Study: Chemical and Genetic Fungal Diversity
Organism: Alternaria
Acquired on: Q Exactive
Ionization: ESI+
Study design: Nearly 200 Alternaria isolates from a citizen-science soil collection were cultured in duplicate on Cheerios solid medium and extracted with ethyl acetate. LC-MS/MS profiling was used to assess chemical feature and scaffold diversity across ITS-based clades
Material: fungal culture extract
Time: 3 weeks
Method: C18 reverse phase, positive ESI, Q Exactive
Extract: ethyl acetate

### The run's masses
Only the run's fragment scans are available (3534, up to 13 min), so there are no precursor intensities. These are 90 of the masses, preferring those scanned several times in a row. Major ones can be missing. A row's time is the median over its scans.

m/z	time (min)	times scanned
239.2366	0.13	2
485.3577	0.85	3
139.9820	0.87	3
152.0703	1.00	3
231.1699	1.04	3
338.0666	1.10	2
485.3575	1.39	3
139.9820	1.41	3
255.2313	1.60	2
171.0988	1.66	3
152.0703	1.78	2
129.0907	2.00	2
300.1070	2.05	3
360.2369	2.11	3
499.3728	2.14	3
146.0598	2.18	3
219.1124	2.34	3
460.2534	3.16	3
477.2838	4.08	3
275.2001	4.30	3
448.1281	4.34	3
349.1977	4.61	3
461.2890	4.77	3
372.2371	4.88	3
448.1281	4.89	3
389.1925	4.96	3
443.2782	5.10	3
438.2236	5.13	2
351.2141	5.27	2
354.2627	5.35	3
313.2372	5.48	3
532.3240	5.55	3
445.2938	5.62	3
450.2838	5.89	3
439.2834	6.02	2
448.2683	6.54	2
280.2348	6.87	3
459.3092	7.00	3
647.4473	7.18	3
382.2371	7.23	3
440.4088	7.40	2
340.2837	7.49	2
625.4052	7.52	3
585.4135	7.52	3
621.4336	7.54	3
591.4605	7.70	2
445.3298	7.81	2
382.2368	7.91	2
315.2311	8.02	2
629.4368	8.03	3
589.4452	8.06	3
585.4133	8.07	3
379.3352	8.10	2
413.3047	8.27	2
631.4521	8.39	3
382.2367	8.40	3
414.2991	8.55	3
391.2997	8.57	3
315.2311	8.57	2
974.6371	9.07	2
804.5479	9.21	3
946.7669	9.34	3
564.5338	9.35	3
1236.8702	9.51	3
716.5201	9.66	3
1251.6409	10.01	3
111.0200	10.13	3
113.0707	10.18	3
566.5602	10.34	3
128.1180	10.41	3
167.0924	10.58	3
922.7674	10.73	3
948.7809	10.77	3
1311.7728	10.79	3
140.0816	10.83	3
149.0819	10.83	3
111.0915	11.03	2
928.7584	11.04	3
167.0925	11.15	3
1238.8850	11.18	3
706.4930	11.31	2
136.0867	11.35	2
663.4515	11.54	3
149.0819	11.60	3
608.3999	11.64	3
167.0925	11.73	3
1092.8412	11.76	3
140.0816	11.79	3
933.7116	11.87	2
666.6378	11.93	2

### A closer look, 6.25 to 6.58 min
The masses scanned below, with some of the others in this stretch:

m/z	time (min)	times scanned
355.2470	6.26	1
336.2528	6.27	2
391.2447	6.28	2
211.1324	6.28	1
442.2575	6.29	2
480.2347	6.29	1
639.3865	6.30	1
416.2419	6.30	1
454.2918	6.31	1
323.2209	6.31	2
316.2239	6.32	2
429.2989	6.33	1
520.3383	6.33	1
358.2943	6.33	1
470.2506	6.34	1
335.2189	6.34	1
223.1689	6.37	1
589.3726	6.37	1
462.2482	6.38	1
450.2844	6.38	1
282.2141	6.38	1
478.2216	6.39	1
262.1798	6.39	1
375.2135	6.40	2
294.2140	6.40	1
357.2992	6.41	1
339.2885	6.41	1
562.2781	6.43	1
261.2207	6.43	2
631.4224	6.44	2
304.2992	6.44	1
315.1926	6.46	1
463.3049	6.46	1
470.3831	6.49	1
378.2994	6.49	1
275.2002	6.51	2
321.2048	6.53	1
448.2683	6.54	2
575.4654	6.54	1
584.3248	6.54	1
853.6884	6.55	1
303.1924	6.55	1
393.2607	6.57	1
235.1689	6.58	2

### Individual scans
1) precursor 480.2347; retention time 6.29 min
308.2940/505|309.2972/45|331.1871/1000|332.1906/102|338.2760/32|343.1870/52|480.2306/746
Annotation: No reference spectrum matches. Candidate ion formulas, none certain: C21H39NO9P+, score 0.91. If right, neutral C21H38NO9P, [M+H]+. Under C21H39NO9P+: peaks explained: 343.1870 C14H32O7P+, 331.1871 C13H32O7P+.

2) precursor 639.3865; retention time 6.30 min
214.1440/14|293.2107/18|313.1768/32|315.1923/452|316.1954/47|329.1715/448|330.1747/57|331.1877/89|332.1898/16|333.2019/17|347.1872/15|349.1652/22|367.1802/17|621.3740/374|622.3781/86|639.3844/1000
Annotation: C36H56NaO8+; most likely C36H56O8 as [M+Na]+. No structure assigned. (p = 0.95).
Peak formulas, by exact mass:
  293.2107 = C18H29O3+
  313.1768 = C18H26NaO3+
  315.1923 = C18H28NaO3+
  329.1715 = C18H26NaO4+
  331.1877 = C18H28NaO4+
  621.3740 = C36H54NaO7+ (loss of H2O)
  639.3844 = C36H56NaO8+ (precursor)

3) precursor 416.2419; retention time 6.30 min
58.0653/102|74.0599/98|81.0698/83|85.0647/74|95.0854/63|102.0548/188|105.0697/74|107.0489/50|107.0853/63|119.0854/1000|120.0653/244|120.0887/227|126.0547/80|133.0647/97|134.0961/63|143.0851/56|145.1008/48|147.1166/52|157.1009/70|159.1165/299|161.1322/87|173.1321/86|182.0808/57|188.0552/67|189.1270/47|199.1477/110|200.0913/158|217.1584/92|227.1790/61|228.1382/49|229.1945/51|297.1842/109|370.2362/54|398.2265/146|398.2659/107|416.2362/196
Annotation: C24H34NO5+; most likely C24H33NO5 as [M+H]+. No structure assigned. (p = 0.90).
Peak formulas, by exact mass:
  58.0653 = C3H8N+
  74.0599 = C3H8NO+
  81.0698 = C6H9+
  85.0647 = C5H9O+
  95.0854 = C7H11+
  102.0548 = C4H8NO2+
  105.0697 = C8H9+
  107.0489 = C7H7O+
  107.0853 = C8H11+
  119.0854 = C9H11+
  120.0653 = C4H10NO3+
  126.0547 = C6H8NO2+
  133.0647 = C9H9O+
  134.0961 = C9H12N+
  143.0851 = C11H11+
  145.1008 = C11H13+
  147.1166 = C11H15+
  157.1009 = C12H13+
  159.1165 = C12H15+
  161.1322 = C12H17+
  173.1321 = C13H17+
  182.0808 = C9H12NO3+
  188.0552 = C7H10NO5+
  189.1270 = C13H17O+
  199.1477 = C15H19+
  200.0913 = C9H14NO4+
  217.1584 = C15H21O+ (loss of C9H13NO4)
  227.1790 = C17H23+ (loss of C7H11NO5)
  228.1382 = C15H18NO+ (loss of C9H16O4)
  229.1945 = C17H25+ (loss of C7H9NO5)
  297.1842 = C20H25O2+ (loss of C4H9NO3)
  370.2362 = C23H32NO3+ (loss of CH2O2)

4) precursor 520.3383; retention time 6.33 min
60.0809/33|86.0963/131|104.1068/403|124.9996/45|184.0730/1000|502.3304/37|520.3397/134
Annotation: C26H51NO7P+; most likely C26H50NO7P as [M+H]+. No structure assigned. (p = 0.96).
Peak formulas, by exact mass:
  86.0963 = C5H12N+
  104.1068 = C5H14NO+
  124.9996 = C2H6O4P+
  184.0730 = C5H15NO4P+
  520.3397 = C26H51NO7P+ (precursor)

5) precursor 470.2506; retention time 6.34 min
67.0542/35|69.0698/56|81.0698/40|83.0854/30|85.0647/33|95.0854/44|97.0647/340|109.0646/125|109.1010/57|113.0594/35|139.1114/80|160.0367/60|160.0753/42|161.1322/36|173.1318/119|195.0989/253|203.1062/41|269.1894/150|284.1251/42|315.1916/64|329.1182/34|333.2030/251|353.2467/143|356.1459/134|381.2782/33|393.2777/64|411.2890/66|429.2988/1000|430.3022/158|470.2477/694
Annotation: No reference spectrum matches. No formula scored well. Fragments with one fitting formula: 173.1318 C13H17+, 139.1114 C9H15O+, 109.1010 C8H13+, 109.0646 C7H9O+, 97.0647 C6H9O+, 69.0698 C5H9+.

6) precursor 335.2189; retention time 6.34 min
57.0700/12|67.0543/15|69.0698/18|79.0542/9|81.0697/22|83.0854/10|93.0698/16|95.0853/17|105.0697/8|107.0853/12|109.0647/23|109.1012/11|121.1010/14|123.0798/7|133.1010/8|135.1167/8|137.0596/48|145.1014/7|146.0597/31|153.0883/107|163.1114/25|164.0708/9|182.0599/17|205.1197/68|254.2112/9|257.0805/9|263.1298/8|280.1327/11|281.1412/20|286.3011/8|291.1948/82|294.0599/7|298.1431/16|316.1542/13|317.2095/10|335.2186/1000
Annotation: C18H32NaO4+; most likely C18H32O4 as [M+Na]+. No structure assigned. A better scan would help confirm this. (p = 0.91).
Peak formulas, by exact mass:
  57.0700 = C4H9+
  67.0543 = C5H7+
  69.0698 = C5H9+
  79.0542 = C6H7+
  81.0697 = C6H9+
  83.0854 = C6H11+
  93.0698 = C7H9+
  95.0853 = C7H11+
  105.0697 = C8H9+
  107.0853 = C8H11+
  109.0647 = C7H9O+
  109.1012 = C8H13+
  123.0798 = C8H11O+
  133.1010 = C10H13+
  135.1167 = C10H15+
  137.0596 = C8H9O2+
  145.1014 = C11H13+
  153.0883 = C7H14NaO2+ (loss of C11H18O2)
  163.1114 = C11H15O+
  205.1197 = C11H18NaO2+ (loss of C7H14O2)
  335.2186 = C18H32NaO4+ (precursor)

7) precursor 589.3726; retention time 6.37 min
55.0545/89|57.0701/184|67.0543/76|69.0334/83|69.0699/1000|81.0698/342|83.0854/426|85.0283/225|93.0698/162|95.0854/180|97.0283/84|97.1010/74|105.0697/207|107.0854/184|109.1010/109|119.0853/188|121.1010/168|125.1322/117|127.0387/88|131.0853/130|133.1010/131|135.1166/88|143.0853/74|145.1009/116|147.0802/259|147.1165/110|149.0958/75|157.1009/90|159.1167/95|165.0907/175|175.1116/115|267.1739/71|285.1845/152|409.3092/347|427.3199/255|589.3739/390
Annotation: C34H53O8+; most likely C34H52O8 as [M+H]+. No structure assigned. (p = 0.84).
Possible structures for C34H52O8 [M+H]+ (probability):
  CC(C)C(C)C=CC(C)C1CCC2C34C=CC5(CC(OC6OC(CO)C(O)C(O)C6O)CCC5(C)C3=CCC12C)OO4, p=0.11
  something else, p=0.89
Peak formulas, by exact mass:
  55.0545 = C4H7+
  57.0701 = C4H9+
  67.0543 = C5H7+
  69.0334 = C4H5O+
  69.0699 = C5H9+
  81.0698 = C6H9+
  83.0854 = C6H11+
  85.0283 = C4H5O2+
  93.0698 = C7H9+
  95.0854 = C7H11+
  97.0283 = C5H5O2+
  97.1010 = C7H13+
  105.0697 = C8H9+
  107.0854 = C8H11+
  109.1010 = C8H13+
  119.0853 = C9H11+
  125.1322 = C9H17+
  127.0387 = C6H7O3+
  131.0853 = C10H11+
  133.1010 = C10H13+
  135.1166 = C10H15+
  143.0853 = C11H11+
  145.1009 = C11H13+
  147.0802 = C10H11O+
  147.1165 = C11H15+
  149.0958 = C10H13O+
  157.1009 = C12H13+
  159.1167 = C12H15+
  165.0907 = C10H13O2+
  175.1116 = C12H15O+
  267.1739 = C19H23O+
  285.1845 = C19H25O2+
  409.3092 = C28H41O2+ (loss of C6H12O6)
  427.3199 = C28H43O3+ (loss of C6H10O5)
  589.3739 = C34H53O8+ (precursor)

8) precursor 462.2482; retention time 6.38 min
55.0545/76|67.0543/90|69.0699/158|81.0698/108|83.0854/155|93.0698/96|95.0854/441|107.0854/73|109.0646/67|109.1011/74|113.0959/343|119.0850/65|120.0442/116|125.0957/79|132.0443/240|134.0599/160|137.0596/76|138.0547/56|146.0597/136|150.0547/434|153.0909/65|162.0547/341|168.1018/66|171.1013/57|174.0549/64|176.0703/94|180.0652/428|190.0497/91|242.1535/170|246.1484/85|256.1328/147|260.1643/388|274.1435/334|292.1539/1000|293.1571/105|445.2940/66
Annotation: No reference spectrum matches. Candidate ion formulas, none certain: C25H36NO7+, score 0.78. Under C25H36NO7+: peaks explained: 292.1539 C16H22NO4+, 274.1435 C16H20NO3+, 260.1643 C16H22NO2+, 256.1328 C16H18NO2+, 246.1484 C15H20NO2+, 242.1535 C16H20NO+, 190.0497 C10H8NO3+, 180.0652 C9H10NO3+, 176.0703 C10H10NO2+, 174.0549 C10H8NO2+, 171.1013 C9H15O3+, 168.1018 C9H14NO2+, 162.0547 C9H8NO2+, 153.0909 C9H13O2+, 150.0547 C8H8NO2+, 137.0596 C8H9O2+, 125.0957 C8H13O+, 119.0850 C9H11+, 113.0959 C7H13O+, 109.1011 C8H13+, 109.0646 C7H9O+, 107.0854 C8H11+, 95.0854 C7H11+, 93.0698 C7H9+, 83.0854 C6H11+, 81.0698 C6H9+, 69.0699 C5H9+, 67.0543 C5H7+, 55.0545 C4H7+.

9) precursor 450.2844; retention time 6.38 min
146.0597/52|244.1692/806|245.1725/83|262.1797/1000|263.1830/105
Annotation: Best ion formula, uncertain: C25H40NO6+. A better scan would help confirm this. (p = 0.79).
Peak formulas, by exact mass:
  146.0597 = C9H8NO+
  244.1692 = C16H22NO+
  262.1797 = C16H24NO2+ (loss of C9H16O4)

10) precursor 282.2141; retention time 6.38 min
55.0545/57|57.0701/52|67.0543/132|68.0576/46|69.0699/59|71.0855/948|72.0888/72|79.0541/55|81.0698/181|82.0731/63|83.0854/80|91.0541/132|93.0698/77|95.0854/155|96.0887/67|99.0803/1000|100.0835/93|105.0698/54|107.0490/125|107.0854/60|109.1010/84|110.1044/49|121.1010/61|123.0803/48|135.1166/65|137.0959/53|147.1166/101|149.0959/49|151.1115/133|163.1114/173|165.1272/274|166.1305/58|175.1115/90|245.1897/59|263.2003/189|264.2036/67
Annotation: Best ion formula, uncertain: C17H29O3+. What was isolated is the M+1 isotope of that ion. (p = 0.83)

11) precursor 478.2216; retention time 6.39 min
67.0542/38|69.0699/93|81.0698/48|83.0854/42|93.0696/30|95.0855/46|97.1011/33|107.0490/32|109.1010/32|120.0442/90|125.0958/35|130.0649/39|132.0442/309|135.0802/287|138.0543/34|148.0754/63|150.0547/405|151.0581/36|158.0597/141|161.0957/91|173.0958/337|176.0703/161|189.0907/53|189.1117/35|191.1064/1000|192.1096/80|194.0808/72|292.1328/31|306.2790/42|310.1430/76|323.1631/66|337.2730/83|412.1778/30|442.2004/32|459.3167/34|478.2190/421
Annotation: C28H32NO6+; most likely C28H31NO6 as [M+H]+. No structure assigned. (p = 0.91).
Possible structures for C28H31NO6 [M+H]+ (probability):
  CC(C)(c1ccc(OCC(O)CNc2ccccc2C(=O)O)cc1)c1ccc(OCC2CO2)cc1 (in silico), p=0.22
  something else, p=0.78
Peak formulas, by exact mass:
  69.0699 = C5H9+
  81.0698 = C6H9+
  83.0854 = C6H11+
  95.0855 = C7H11+
  120.0442 = C7H6NO+
  132.0442 = C8H6NO+
  135.0802 = C9H11O+
  148.0754 = C9H10NO+
  150.0547 = C8H8NO2+
  158.0597 = C10H8NO+
  161.0957 = C11H13O+
  173.0958 = C12H13O+
  176.0703 = C10H10NO2+
  189.0907 = C12H13O2+
  191.1064 = C12H15O2+
  194.0808 = C10H12NO3+
  310.1430 = C19H20NO3+ (loss of C9H12O3)
  323.1631 = C21H23O3+ (loss of C7H9NO3)
  478.2190 = C28H32NO6+ (precursor)

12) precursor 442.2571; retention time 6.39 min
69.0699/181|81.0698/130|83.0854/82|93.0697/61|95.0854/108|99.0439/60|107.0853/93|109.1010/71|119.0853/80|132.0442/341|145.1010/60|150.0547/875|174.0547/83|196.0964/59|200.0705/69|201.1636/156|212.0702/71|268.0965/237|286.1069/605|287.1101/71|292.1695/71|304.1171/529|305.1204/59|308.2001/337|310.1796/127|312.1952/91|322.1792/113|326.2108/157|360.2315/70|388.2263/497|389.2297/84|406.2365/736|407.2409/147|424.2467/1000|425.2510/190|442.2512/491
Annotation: The ion is C26H36NO5+. (p = 0.98).
Peak formulas, by exact mass:
  69.0699 = C5H9+
  81.0698 = C6H9+
  83.0854 = C6H11+
  93.0697 = C7H9+
  95.0854 = C7H11+
  99.0439 = C5H7O2+
  107.0853 = C8H11+
  109.1010 = C8H13+
  119.0853 = C9H11+
  132.0442 = C8H6NO+
  145.1010 = C11H13+
  150.0547 = C8H8NO2+
  174.0547 = C10H8NO2+
  196.0964 = C10H14NO3+
  200.0705 = C12H10NO2+
  201.1636 = C15H21+
  212.0702 = C13H10NO2+
  268.0965 = C16H14NO3+ (loss of C10H22O2)
  286.1069 = C16H16NO4+ (loss of C10H20O)
  292.1695 = C20H22NO+ (loss of C6H14O4)
  304.1171 = C16H18NO5+ (loss of C10H18)
  308.2001 = C21H26NO+ (loss of C5H10O4)
  310.1796 = C20H24NO2+ (loss of C6H12O3)
  312.1952 = C20H26NO2+ (loss of C6H10O3)
  322.1792 = C21H24NO2+ (loss of C5H12O3)
  326.2108 = C21H28NO2+ (loss of C5H8O3)
  360.2315 = C25H30NO+
  388.2263 = C26H30NO2+ (loss of 3 H2O)
  406.2365 = C26H32NO3+ (loss of 2 H2O)
  424.2467 = C26H34NO4+ (loss of H2O)

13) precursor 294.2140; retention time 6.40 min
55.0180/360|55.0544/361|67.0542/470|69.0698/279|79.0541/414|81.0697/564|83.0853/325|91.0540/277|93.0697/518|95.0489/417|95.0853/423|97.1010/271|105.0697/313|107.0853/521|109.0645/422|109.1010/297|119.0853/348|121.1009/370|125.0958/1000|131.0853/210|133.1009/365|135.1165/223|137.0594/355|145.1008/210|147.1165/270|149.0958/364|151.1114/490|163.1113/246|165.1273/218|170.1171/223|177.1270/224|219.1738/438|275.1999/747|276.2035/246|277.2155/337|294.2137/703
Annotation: The ion is C18H29O3+. What was isolated is the M+1 isotope of that ion. (p = 0.95)

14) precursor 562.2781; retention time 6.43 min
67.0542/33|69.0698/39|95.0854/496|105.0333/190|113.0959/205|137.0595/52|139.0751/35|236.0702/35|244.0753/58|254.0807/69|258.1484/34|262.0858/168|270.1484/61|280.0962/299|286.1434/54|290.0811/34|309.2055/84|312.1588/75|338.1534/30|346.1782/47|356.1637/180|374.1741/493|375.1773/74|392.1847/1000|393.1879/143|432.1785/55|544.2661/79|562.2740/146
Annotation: Best ion formula, uncertain: C33H40NO7+. Another ion of the same compound would help confirm this. (p = 0.62).
Peak formulas, by exact mass:
  95.0854 = C7H11+
  105.0333 = C7H5O+
  113.0959 = C7H13O+
  137.0595 = C8H9O2+
  244.0753 = C17H10NO+
  254.0807 = C15H12NO3+
  262.0858 = C17H12NO2+
  270.1484 = C17H20NO2+
  280.0962 = C17H14NO3+
  286.1434 = C17H20NO3+
  309.2055 = C18H29O4+
  312.1588 = C19H22NO3+
  356.1637 = C24H22NO2+
  374.1741 = C24H24NO3+ (loss of C9H16O4)
  392.1847 = C24H26NO4+ (loss of C9H14O3)
  432.1785 = C26H26NO5+ (loss of C7H14O2)
  562.2740 = C33H40NO7+ (precursor)

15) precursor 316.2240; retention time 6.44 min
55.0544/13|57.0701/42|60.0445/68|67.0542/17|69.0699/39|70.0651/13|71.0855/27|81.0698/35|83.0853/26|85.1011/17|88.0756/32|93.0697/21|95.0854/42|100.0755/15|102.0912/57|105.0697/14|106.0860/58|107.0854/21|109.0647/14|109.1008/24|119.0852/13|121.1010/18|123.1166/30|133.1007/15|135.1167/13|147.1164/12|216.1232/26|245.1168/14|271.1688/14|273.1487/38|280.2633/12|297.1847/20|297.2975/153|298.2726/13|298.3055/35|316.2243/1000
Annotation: Best ion formula, uncertain: C18H31NNaO2+. Another ion of the same compound would help confirm this. (p = 0.54).
Peak formulas, by exact mass:
  55.0544 = C4H7+
  57.0701 = C4H9+
  60.0445 = C2H6NO+
  67.0542 = C5H7+
  69.0699 = C5H9+
  70.0651 = C4H8N+
  71.0855 = C5H11+
  81.0698 = C6H9+
  83.0853 = C6H11+
  85.1011 = C6H13+
  88.0756 = C4H10NO+
  93.0697 = C7H9+
  95.0854 = C7H11+
  100.0755 = C5H10NO+
  102.0912 = C5H12NO+
  105.0697 = C8H9+
  106.0860 = C4H12NO2+
  107.0854 = C8H11+
  109.0647 = C7H9O+
  109.1008 = C8H13+
  119.0852 = C9H11+ (loss of C9H20NNaO2)
  123.1166 = C9H15+ (loss of C9H16NNaO2)
  133.1007 = C10H13+ (loss of C8H18NNaO2)
  135.1167 = C10H15+ (loss of C8H16NNaO2)
  147.1164 = C11H15+ (loss of C7H16NNaO2)
  316.2243 = C18H31NNaO2+ (precursor)

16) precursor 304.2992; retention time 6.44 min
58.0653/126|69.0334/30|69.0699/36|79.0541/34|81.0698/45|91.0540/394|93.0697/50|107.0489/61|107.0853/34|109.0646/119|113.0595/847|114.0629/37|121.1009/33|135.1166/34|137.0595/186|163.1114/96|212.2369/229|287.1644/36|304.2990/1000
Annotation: The ion is C21H38N+.

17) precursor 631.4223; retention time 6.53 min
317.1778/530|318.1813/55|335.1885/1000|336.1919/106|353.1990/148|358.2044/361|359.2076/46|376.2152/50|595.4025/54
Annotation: Best ion formula, uncertain: C33H60NO10+. What was isolated is the M+1 isotope of that ion. (p = 0.53)

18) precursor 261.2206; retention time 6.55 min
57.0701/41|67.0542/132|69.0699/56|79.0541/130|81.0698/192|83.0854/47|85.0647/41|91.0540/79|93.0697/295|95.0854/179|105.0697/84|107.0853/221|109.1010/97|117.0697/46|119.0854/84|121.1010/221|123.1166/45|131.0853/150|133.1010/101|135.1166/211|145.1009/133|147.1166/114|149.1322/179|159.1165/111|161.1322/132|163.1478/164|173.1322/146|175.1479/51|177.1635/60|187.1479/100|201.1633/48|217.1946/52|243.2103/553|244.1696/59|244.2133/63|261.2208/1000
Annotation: A weak lead: FA 18:3, C18H30O2, [M+H-H2O]+. (p = 0.54).
Peak formulas, by exact mass:
  57.0701 = C4H9+
  67.0542 = C5H7+ (loss of C13H22O)
  69.0699 = C5H9+ (loss of C13H20O)
  79.0541 = C6H7+ (loss of C12H22O)
  81.0698 = C6H9+ (loss of C12H20O)
  83.0854 = C6H11+ (loss of C12H18O)
  85.0647 = C5H9O+ (loss of C13H20)
  91.0540 = C7H7+ (loss of C11H22O)
  93.0697 = C7H9+ (loss of C11H20O)
  95.0854 = C7H11+ (loss of C11H18O)
  105.0697 = C8H9+ (loss of C10H20O)
  107.0853 = C8H11+ (loss of C10H18O)
  109.1010 = C8H13+ (loss of C10H16O)
  117.0697 = C9H9+ (loss of C9H20O)
  119.0854 = C9H11+ (loss of C9H18O)
  123.1166 = C9H15+ (loss of C9H14O)
  131.0853 = C10H11+ (loss of C8H18O)
  133.1010 = C10H13+ (loss of C8H16O)
  135.1166 = C10H15+ (loss of C8H14O)
  145.1009 = C11H13+ (loss of C7H16O)
  147.1166 = C11H15+ (loss of C7H14O)
  149.1322 = C11H17+ (loss of C7H12O)
  159.1165 = C12H15+ (loss of C6H14O)
  161.1322 = C12H17+ (loss of C6H12O)
  163.1478 = C12H19+ (loss of C6H10O)
  173.1322 = C13H17+ (loss of C5H12O)
  175.1479 = C13H19+ (loss of C5H10O)
  177.1635 = C13H21+ (loss of C5H8O)
  187.1479 = C14H19+ (loss of C4H10O)
  201.1633 = C15H21+ (loss of C3H8O)
  217.1946 = C16H25+ (loss of C2H4O)
  243.2103 = C18H27+ (loss of H2O)
  261.2208 = C18H29O+ (precursor)

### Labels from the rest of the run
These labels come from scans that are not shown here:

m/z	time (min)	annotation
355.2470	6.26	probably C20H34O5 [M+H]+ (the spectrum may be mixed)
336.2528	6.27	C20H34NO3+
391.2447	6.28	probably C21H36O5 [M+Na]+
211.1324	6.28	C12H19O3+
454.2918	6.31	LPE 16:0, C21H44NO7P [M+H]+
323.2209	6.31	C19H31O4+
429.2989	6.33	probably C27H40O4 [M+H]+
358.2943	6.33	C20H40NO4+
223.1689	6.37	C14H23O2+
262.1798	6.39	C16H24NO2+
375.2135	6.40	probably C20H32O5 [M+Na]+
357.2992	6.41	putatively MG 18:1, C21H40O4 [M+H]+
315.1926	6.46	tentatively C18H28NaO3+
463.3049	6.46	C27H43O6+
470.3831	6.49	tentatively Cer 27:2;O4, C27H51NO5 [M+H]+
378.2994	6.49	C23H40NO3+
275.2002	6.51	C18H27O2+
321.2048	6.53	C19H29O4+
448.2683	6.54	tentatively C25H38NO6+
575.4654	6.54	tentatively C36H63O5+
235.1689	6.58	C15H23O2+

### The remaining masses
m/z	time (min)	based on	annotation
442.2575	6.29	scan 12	C26H36NO5+
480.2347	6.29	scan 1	unknown
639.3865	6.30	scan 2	probably C36H56O8 [M+Na]+
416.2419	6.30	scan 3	probably C24H33NO5 [M+H]+
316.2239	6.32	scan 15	tentatively C18H31NNaO2+
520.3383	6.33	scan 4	probably C26H50NO7P [M+H]+
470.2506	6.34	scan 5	unknown
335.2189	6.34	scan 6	probably C18H32O4 [M+Na]+
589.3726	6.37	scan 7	probably C34H52O8 [M+H]+
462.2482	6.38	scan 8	unknown
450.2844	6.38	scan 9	tentatively C25H40NO6+
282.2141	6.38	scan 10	perhaps an isotope peak of C17H29O3+
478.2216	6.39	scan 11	probably C28H31NO6 [M+H]+
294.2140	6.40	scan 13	perhaps an isotope peak of C18H29O3+
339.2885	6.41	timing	probably [M+H-H2O]+ of the molecule that gives 357.2992 (putatively MG 18:1)
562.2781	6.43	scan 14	tentatively C33H40NO7+
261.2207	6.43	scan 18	tentatively FA 18:3, C18H30O2 [M+H-H2O]+
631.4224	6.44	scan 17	perhaps an isotope peak of C33H60NO10+
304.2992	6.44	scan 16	probably C21H38N+
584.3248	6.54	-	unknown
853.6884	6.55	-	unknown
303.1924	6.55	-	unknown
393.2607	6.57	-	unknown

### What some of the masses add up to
- At 6.41 min, 2 masses probably come from one molecule, putatively MG 18:1 (C21H40O4): 357.2992 [M+H]+ and 339.2885 [M+H-H2O]+.